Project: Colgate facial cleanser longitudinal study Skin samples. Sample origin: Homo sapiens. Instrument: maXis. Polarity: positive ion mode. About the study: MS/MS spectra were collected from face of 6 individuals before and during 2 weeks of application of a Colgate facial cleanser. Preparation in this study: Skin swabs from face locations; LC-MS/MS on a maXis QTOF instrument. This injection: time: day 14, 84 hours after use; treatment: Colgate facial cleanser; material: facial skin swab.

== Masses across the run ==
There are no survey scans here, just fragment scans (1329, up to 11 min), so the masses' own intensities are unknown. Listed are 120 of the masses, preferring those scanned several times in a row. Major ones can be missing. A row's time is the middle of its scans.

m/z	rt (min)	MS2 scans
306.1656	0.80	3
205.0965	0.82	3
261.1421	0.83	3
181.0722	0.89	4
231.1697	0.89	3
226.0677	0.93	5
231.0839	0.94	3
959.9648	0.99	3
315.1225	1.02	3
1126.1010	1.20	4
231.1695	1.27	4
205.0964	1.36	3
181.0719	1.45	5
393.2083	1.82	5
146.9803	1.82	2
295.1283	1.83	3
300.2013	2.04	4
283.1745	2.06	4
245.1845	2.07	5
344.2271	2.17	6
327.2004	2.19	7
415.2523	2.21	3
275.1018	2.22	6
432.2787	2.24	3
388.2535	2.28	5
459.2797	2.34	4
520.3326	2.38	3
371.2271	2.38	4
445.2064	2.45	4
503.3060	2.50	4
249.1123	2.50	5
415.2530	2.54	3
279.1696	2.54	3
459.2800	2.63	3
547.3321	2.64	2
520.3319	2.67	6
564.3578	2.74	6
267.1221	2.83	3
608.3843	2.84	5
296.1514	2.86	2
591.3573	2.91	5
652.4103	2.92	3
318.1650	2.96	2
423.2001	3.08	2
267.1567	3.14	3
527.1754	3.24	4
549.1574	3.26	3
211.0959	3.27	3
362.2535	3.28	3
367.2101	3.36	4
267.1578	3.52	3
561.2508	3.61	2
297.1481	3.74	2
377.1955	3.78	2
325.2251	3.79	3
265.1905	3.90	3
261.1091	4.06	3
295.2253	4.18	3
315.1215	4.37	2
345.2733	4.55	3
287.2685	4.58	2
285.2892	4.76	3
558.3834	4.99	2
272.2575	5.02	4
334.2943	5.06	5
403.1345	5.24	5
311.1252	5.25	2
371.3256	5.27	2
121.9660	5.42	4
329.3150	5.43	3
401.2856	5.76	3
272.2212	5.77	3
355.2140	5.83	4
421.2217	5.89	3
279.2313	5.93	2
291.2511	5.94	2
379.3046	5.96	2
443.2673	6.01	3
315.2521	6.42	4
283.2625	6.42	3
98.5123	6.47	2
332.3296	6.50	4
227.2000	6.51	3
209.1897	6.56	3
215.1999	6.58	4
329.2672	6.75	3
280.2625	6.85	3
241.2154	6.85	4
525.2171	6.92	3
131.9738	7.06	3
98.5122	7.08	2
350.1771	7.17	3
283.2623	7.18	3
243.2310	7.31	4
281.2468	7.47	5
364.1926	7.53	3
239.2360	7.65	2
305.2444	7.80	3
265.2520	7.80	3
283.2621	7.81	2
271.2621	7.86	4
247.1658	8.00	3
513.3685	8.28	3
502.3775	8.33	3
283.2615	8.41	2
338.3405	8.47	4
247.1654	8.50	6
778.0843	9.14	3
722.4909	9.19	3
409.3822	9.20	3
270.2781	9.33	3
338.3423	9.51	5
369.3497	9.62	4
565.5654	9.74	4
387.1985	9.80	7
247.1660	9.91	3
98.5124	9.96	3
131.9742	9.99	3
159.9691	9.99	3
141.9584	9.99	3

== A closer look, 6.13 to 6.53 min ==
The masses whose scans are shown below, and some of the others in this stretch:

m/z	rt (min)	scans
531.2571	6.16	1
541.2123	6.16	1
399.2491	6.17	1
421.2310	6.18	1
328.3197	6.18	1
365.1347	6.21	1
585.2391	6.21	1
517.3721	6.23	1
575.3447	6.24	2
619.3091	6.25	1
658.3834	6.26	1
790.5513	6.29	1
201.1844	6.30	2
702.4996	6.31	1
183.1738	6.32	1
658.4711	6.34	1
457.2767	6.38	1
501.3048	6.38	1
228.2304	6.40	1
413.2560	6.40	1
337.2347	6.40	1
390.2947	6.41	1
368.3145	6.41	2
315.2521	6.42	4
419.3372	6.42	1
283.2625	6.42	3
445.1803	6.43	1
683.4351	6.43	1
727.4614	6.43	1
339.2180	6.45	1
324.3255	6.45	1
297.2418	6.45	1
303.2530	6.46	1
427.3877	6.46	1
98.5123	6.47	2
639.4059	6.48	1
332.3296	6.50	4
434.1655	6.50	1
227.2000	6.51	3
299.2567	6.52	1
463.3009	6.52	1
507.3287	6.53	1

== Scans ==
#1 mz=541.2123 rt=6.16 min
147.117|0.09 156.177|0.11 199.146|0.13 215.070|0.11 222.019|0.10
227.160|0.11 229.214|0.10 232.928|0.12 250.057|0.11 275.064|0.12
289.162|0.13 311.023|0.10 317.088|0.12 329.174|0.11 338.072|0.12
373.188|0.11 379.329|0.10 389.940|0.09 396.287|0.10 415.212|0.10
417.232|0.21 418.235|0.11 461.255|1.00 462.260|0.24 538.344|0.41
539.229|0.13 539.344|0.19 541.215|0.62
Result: Losses from the precursor: SO3 to 461.255. Low-mass fragments fit 147.117 C11H15+. No formula scored well. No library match.

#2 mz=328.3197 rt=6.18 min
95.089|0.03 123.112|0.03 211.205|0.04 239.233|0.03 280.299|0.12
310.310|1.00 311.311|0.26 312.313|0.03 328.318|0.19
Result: Likely formula C20H41NO2 ([M+H]+, ion C20H42NO2+).
Candidates for C20H41NO2 [M+H]+, with the chance of each: N,N-Dimethylsphingosine, CCCCCCCCCCCCCC=CC(O)C(CO)N(C)C, p=0.12 | 2-(methylamino)nonadec-4-ene-1,3-diol, CCCCCCCCCCCCCCC=CC(O)C(CO)NC, p=0.05 | something else, p=0.83
Assigned peaks: 280.299 C19H38N+ (loss of CH4O2) | 310.310 C20H40NO+ (loss of H2O) | 328.318 precursor

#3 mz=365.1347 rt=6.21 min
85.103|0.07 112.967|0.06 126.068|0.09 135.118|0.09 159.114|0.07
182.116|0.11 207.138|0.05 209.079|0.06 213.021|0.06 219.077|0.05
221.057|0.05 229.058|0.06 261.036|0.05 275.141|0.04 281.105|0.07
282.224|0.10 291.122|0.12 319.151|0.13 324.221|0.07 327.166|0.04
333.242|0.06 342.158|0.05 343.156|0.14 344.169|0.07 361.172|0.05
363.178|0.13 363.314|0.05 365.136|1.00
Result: The ion is C20H22NaO5+. This ion alone may not settle the call.

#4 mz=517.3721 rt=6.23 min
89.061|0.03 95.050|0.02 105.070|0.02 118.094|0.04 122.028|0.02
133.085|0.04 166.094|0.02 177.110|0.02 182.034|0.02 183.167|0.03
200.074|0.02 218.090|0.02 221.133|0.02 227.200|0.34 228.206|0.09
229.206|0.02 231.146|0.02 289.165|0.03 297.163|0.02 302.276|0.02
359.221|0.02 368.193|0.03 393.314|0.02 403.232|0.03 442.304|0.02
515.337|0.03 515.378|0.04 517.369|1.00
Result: Low-mass fragments fit 105.070 C8H9+, 95.050 C6H7O+. No formula scored well. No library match.

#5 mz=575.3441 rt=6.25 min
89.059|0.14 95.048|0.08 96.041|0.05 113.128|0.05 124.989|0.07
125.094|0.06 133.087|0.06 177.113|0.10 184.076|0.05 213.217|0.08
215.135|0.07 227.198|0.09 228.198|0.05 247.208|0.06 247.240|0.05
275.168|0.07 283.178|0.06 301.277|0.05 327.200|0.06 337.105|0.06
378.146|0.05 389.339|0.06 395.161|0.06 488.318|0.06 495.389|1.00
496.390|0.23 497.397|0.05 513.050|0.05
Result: Likely formula C26H54O11S ([M+H]+, ion C26H55O11S+). This scan alone may not settle the call.
Candidates for C26H54O11S [M+H]+, with the chance of each: CCCCCCCCCCCCOCCOCCOCCOCCOCCOCCOCCOS(=O)(=O)O, p=0.24 | something else, p=0.76
Assigned peaks: 89.059 C4H9O2+ | 95.048 C6H7O+ | 124.989 C2H5O4S+ | 177.113 C8H17O4+ | 247.208 C14H31OS+ | 247.240 C18H31+ | 275.168 C14H27O3S+ | 327.200 C14H31O8+ | 495.389 C26H55O8+ (loss of SO3)

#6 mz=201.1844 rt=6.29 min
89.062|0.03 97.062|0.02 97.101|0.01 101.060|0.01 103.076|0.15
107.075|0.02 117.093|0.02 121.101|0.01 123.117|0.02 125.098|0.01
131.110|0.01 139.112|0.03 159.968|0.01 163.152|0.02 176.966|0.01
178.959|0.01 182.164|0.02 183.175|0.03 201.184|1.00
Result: Likely formula C12H24O2 ([M+H]+, ion C12H25O2+). Class: Fatty Acyls. This scan alone may not settle the call.
Assigned peaks: 97.101 C7H13+ | 101.060 C5H9O2+ | 103.076 C5H11O2+ (loss of C7H14) | 121.101 C9H13+ | 123.117 C9H15+ | 139.112 C9H15O+ | 183.175 C12H23O+ (loss of H2O) | 201.184 precursor

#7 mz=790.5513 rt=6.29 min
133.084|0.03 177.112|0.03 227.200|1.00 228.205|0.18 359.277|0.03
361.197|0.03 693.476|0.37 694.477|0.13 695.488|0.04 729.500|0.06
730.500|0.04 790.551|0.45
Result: [M+NH4]+ of C38H76O15; a weak lead is CCCCCCCCCCCC(=O)OCCOCCOCCOCCOCCOCCOCCOCCOCCOCCOCCOCCOCCO or something close to it.
Assigned peaks: 227.200 C14H27O2+ | 693.476 C36H69O12+ | 695.488 C36H71O12+ | 729.500 C36H73O14+ (loss of C2H7NO) | 790.551 precursor

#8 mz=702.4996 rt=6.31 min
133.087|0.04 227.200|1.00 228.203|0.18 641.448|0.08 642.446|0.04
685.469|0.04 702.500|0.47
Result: [M+NH4]+ of C34H68O13; probably CCCCCCCCCCCC(=O)OCCOCCOCCOCCOCCOCCOCCOCCOCCOCCOCCO or a near isomer. Class: Fatty Acyls.
Assigned peaks: 227.200 C14H27O2+ | 641.448 C32H65O12+ (loss of C2H7NO) | 685.469 C34H69O13+ (loss of NH3) | 702.500 precursor

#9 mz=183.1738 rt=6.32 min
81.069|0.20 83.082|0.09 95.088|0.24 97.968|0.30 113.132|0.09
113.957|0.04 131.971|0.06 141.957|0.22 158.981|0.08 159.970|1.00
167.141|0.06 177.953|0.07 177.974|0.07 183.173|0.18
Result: The ion is C12H23O+. This scan alone may not settle the call. Some main peaks are unassigned, so the spectrum may be mixed.

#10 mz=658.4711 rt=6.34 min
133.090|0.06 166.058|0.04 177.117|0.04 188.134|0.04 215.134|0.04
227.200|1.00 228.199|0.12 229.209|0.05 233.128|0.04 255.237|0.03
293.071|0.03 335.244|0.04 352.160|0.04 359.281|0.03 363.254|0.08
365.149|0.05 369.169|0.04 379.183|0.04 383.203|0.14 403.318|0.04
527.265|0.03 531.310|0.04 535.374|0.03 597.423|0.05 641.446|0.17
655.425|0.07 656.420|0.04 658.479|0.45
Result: [M+NH4]+ of C32H64O12; a weak lead is CCCCCCCCCCCC(=O)OCCOCCOCCOCCOCCOCCOCCOCCOCCOCCO or something close to it. This scan alone may not settle the call.
Assigned peaks: 227.200 C14H27O2+ | 597.423 C30H61O11+ (loss of C2H7NO) | 641.446 C32H65O12+ (loss of NH3) | 658.479 precursor

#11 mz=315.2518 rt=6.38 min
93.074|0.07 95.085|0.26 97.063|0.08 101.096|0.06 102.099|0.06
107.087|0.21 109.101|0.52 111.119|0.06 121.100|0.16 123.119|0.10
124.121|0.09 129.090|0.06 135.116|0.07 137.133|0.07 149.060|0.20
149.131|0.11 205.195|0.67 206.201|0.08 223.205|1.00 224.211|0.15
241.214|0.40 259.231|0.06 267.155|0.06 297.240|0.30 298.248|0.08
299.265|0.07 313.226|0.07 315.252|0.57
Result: Tentatively the lipid MG 15:1 (C18H34O4, [M+H]+). This scan alone may not settle the call.
Assigned peaks: 95.085 C7H11+ | 101.096 C6H13O+ | 109.101 C8H13+ | 121.100 C9H13+ | 129.090 C7H13O2+ | 135.116 C10H15+ | 137.133 C10H17+ | 149.131 C11H17+ | 205.195 C15H25+ | 223.205 C15H27O+ (loss of C3H8O3) | 241.214 C15H29O2+ (loss of C3H6O2) | 297.240 C18H33O3+ (loss of H2O) | 315.252 precursor

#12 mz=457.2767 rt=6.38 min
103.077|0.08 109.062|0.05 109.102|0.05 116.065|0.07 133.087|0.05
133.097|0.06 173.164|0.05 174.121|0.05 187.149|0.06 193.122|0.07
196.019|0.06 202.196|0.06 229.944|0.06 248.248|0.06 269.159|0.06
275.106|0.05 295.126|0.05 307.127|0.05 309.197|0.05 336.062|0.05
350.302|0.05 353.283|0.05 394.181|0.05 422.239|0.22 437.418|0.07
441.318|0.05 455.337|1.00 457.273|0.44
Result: Best ion formula, uncertain: C22H42NaO8+. This scan alone may not settle the call.

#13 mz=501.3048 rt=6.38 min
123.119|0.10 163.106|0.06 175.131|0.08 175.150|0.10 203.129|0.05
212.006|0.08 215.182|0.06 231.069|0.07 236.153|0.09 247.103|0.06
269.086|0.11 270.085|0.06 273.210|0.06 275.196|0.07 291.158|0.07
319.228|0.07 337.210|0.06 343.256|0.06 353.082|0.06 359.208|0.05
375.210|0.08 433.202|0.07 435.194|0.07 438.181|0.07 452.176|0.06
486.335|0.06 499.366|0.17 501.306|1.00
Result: The ion is C24H46NaO9+. This scan alone may not settle the call.

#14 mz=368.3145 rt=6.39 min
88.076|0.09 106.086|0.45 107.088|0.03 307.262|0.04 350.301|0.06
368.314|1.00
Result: Tentatively the lipid FA 18:2 amide of diethanolamine (C22H41NO3, [M+H]+).
Assigned peaks: 88.076 C4H10NO+ | 106.086 C4H12NO2+ | 307.262 C20H35O2+ (loss of C2H7NO) | 368.314 precursor

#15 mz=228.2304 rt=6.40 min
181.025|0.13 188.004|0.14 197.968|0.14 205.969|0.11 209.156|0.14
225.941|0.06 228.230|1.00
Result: Best ion formula, uncertain: C14H30NO+. This scan alone may not settle the call.

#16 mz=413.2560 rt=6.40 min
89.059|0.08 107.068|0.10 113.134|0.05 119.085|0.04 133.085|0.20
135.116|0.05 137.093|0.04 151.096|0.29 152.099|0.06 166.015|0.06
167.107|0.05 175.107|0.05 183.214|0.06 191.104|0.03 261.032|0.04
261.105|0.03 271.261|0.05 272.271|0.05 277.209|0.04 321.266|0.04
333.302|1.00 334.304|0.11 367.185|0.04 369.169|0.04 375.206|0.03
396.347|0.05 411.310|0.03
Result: [M+H]+ of C19H40O7S; a weak lead is 2-[2-(2-tridecoxyethoxy)ethoxy]ethyl hydrogen sulfate, CCCCCCCCCCCCCOCCOCCOCCOS(=O)(=O)O or something close to it. Class: Organic sulfuric acids and derivatives.
Assigned peaks: 89.059 C4H9O2+ | 113.134 C8H17+ | 133.085 C6H13O3+ | 135.116 C10H15+ | 151.096 C6H15O4+ | 167.107 C10H15O2+ | 271.261 C17H35O2+ | 333.302 C19H41O4+ (loss of SO3)

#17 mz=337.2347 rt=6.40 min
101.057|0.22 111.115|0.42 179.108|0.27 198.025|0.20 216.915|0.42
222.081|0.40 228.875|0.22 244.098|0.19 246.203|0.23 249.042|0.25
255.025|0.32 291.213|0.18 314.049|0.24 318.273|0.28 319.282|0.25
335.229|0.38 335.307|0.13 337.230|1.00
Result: Comes out with scan 11, and the two masses fit one molecule, C18H34O4, as [M+H]+ there and [M+Na]+ here. Without that clue: Best ion formula, uncertain: C20H33O4+. This scan alone may not settle the call.

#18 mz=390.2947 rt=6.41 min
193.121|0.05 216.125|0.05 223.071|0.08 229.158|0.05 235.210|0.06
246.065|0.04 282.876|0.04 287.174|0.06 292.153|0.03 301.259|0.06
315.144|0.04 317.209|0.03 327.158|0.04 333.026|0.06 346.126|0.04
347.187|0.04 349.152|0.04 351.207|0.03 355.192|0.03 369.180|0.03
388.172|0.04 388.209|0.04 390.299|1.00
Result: Elutes with scan 14, and the two masses fit one molecule, C22H41NO3, as [M+H]+ there and [M+Na]+ here. The ion is then C22H41NNaO3+.

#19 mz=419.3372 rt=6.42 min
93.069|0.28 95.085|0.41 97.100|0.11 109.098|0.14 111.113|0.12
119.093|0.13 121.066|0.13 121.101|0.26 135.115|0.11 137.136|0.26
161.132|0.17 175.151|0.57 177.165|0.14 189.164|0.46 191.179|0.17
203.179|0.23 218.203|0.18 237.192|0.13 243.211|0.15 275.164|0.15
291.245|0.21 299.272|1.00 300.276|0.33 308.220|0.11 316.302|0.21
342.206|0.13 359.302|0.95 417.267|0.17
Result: Low-mass fragments fit 121.101 C9H13+, 97.100 C7H13+. No formula scored well. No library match.

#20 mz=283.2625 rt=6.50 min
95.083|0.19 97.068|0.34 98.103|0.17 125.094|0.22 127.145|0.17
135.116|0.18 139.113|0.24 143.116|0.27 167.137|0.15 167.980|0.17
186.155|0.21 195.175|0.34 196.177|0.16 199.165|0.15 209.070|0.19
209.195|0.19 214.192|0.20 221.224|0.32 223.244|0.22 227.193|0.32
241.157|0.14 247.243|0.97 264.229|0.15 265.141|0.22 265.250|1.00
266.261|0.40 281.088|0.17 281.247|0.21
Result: The ion is C18H35O2+.

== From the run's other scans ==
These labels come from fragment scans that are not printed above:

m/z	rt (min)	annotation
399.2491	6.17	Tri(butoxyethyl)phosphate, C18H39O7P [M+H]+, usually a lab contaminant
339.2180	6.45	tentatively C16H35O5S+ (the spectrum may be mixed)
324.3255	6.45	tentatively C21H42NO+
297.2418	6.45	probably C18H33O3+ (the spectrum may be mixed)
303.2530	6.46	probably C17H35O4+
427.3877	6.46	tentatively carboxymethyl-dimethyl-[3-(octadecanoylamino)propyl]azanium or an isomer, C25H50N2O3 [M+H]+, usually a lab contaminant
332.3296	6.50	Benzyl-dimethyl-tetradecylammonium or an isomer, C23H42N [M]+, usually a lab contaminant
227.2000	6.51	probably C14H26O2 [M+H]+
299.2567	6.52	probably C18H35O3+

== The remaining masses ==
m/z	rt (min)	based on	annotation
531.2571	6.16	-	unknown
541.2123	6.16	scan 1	unknown
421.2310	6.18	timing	probably [M+Na]+ of the molecule that gives 399.2491 (Tri(butoxyethyl)phosphate), usually a lab contaminant
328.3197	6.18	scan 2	probably C20H41NO2 [M+H]+
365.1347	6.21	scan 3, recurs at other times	probably C20H22NaO5+ (perhaps background, or a peak's tail)
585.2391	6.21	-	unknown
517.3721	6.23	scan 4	unknown
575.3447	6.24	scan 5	probably C26H54O11S [M+H]+
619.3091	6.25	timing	probably [M+2Na-H]+ of the molecule that gives 575.3447 (C26H54O11S)
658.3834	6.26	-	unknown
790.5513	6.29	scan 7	tentatively CCCCCCCCCCCC(=O)OCCOCCOCCOCCOCCOCCOCCOCCOCCOCCOCCOCCOCCO or an isomer, C38H76O15 [M+NH4]+, usually a lab contaminant
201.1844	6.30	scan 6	probably C12H24O2 [M+H]+
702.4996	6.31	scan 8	likely CCCCCCCCCCCC(=O)OCCOCCOCCOCCOCCOCCOCCOCCOCCOCCOCCO or an isomer, C34H68O13 [M+NH4]+, usually a lab contaminant
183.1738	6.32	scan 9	probably C12H23O+ (the spectrum may be mixed)
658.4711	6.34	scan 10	tentatively CCCCCCCCCCCC(=O)OCCOCCOCCOCCOCCOCCOCCOCCOCCOCCO or an isomer, C32H64O12 [M+NH4]+, usually a lab contaminant
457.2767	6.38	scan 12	tentatively C22H42NaO8+
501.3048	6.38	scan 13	probably C24H46NaO9+
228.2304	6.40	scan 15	tentatively C14H30NO+
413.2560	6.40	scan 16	tentatively 2-[2-(2-tridecoxyethoxy)ethoxy]ethyl hydrogen sulfate or an isomer, C19H40O7S [M+H]+, usually a lab contaminant
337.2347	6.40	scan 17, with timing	tentatively C20H33O4+, though it may just be [M+Na]+ of the molecule that gives 315.2521 (tentatively MG 15:1)
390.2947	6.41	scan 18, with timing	probably [M+Na]+ of the molecule that gives 368.3145 (tentatively FA 18:2 amide of diethanolamine), usually a lab contaminant
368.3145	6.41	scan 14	tentatively FA 18:2 amide of diethanolamine, C22H41NO3 [M+H]+, usually a lab contaminant
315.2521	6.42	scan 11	tentatively MG 15:1, C18H34O4 [M+H]+
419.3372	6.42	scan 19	unknown
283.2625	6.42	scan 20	probably C18H35O2+
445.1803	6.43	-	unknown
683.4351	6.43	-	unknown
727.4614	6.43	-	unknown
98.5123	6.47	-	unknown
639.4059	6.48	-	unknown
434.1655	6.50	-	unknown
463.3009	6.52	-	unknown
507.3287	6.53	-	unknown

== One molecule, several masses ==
- At 6.17 min, 2 masses probably come from one molecule, Tri(butoxyethyl)phosphate (C18H39O7P), usually a lab contaminant: 399.2491 [M+H]+ and 421.2310 [M+Na]+.
- At 6.24 min, 2 masses probably come from one molecule, C26H54O11S: 575.3447 [M+H]+ and 619.3091 [M+2Na-H]+.
- At 6.41 min, 2 masses probably come from one molecule, tentatively FA 18:2 amide of diethanolamine (C22H41NO3), usually a lab contaminant: 368.3145 [M+H]+ and 390.2947 [M+Na]+.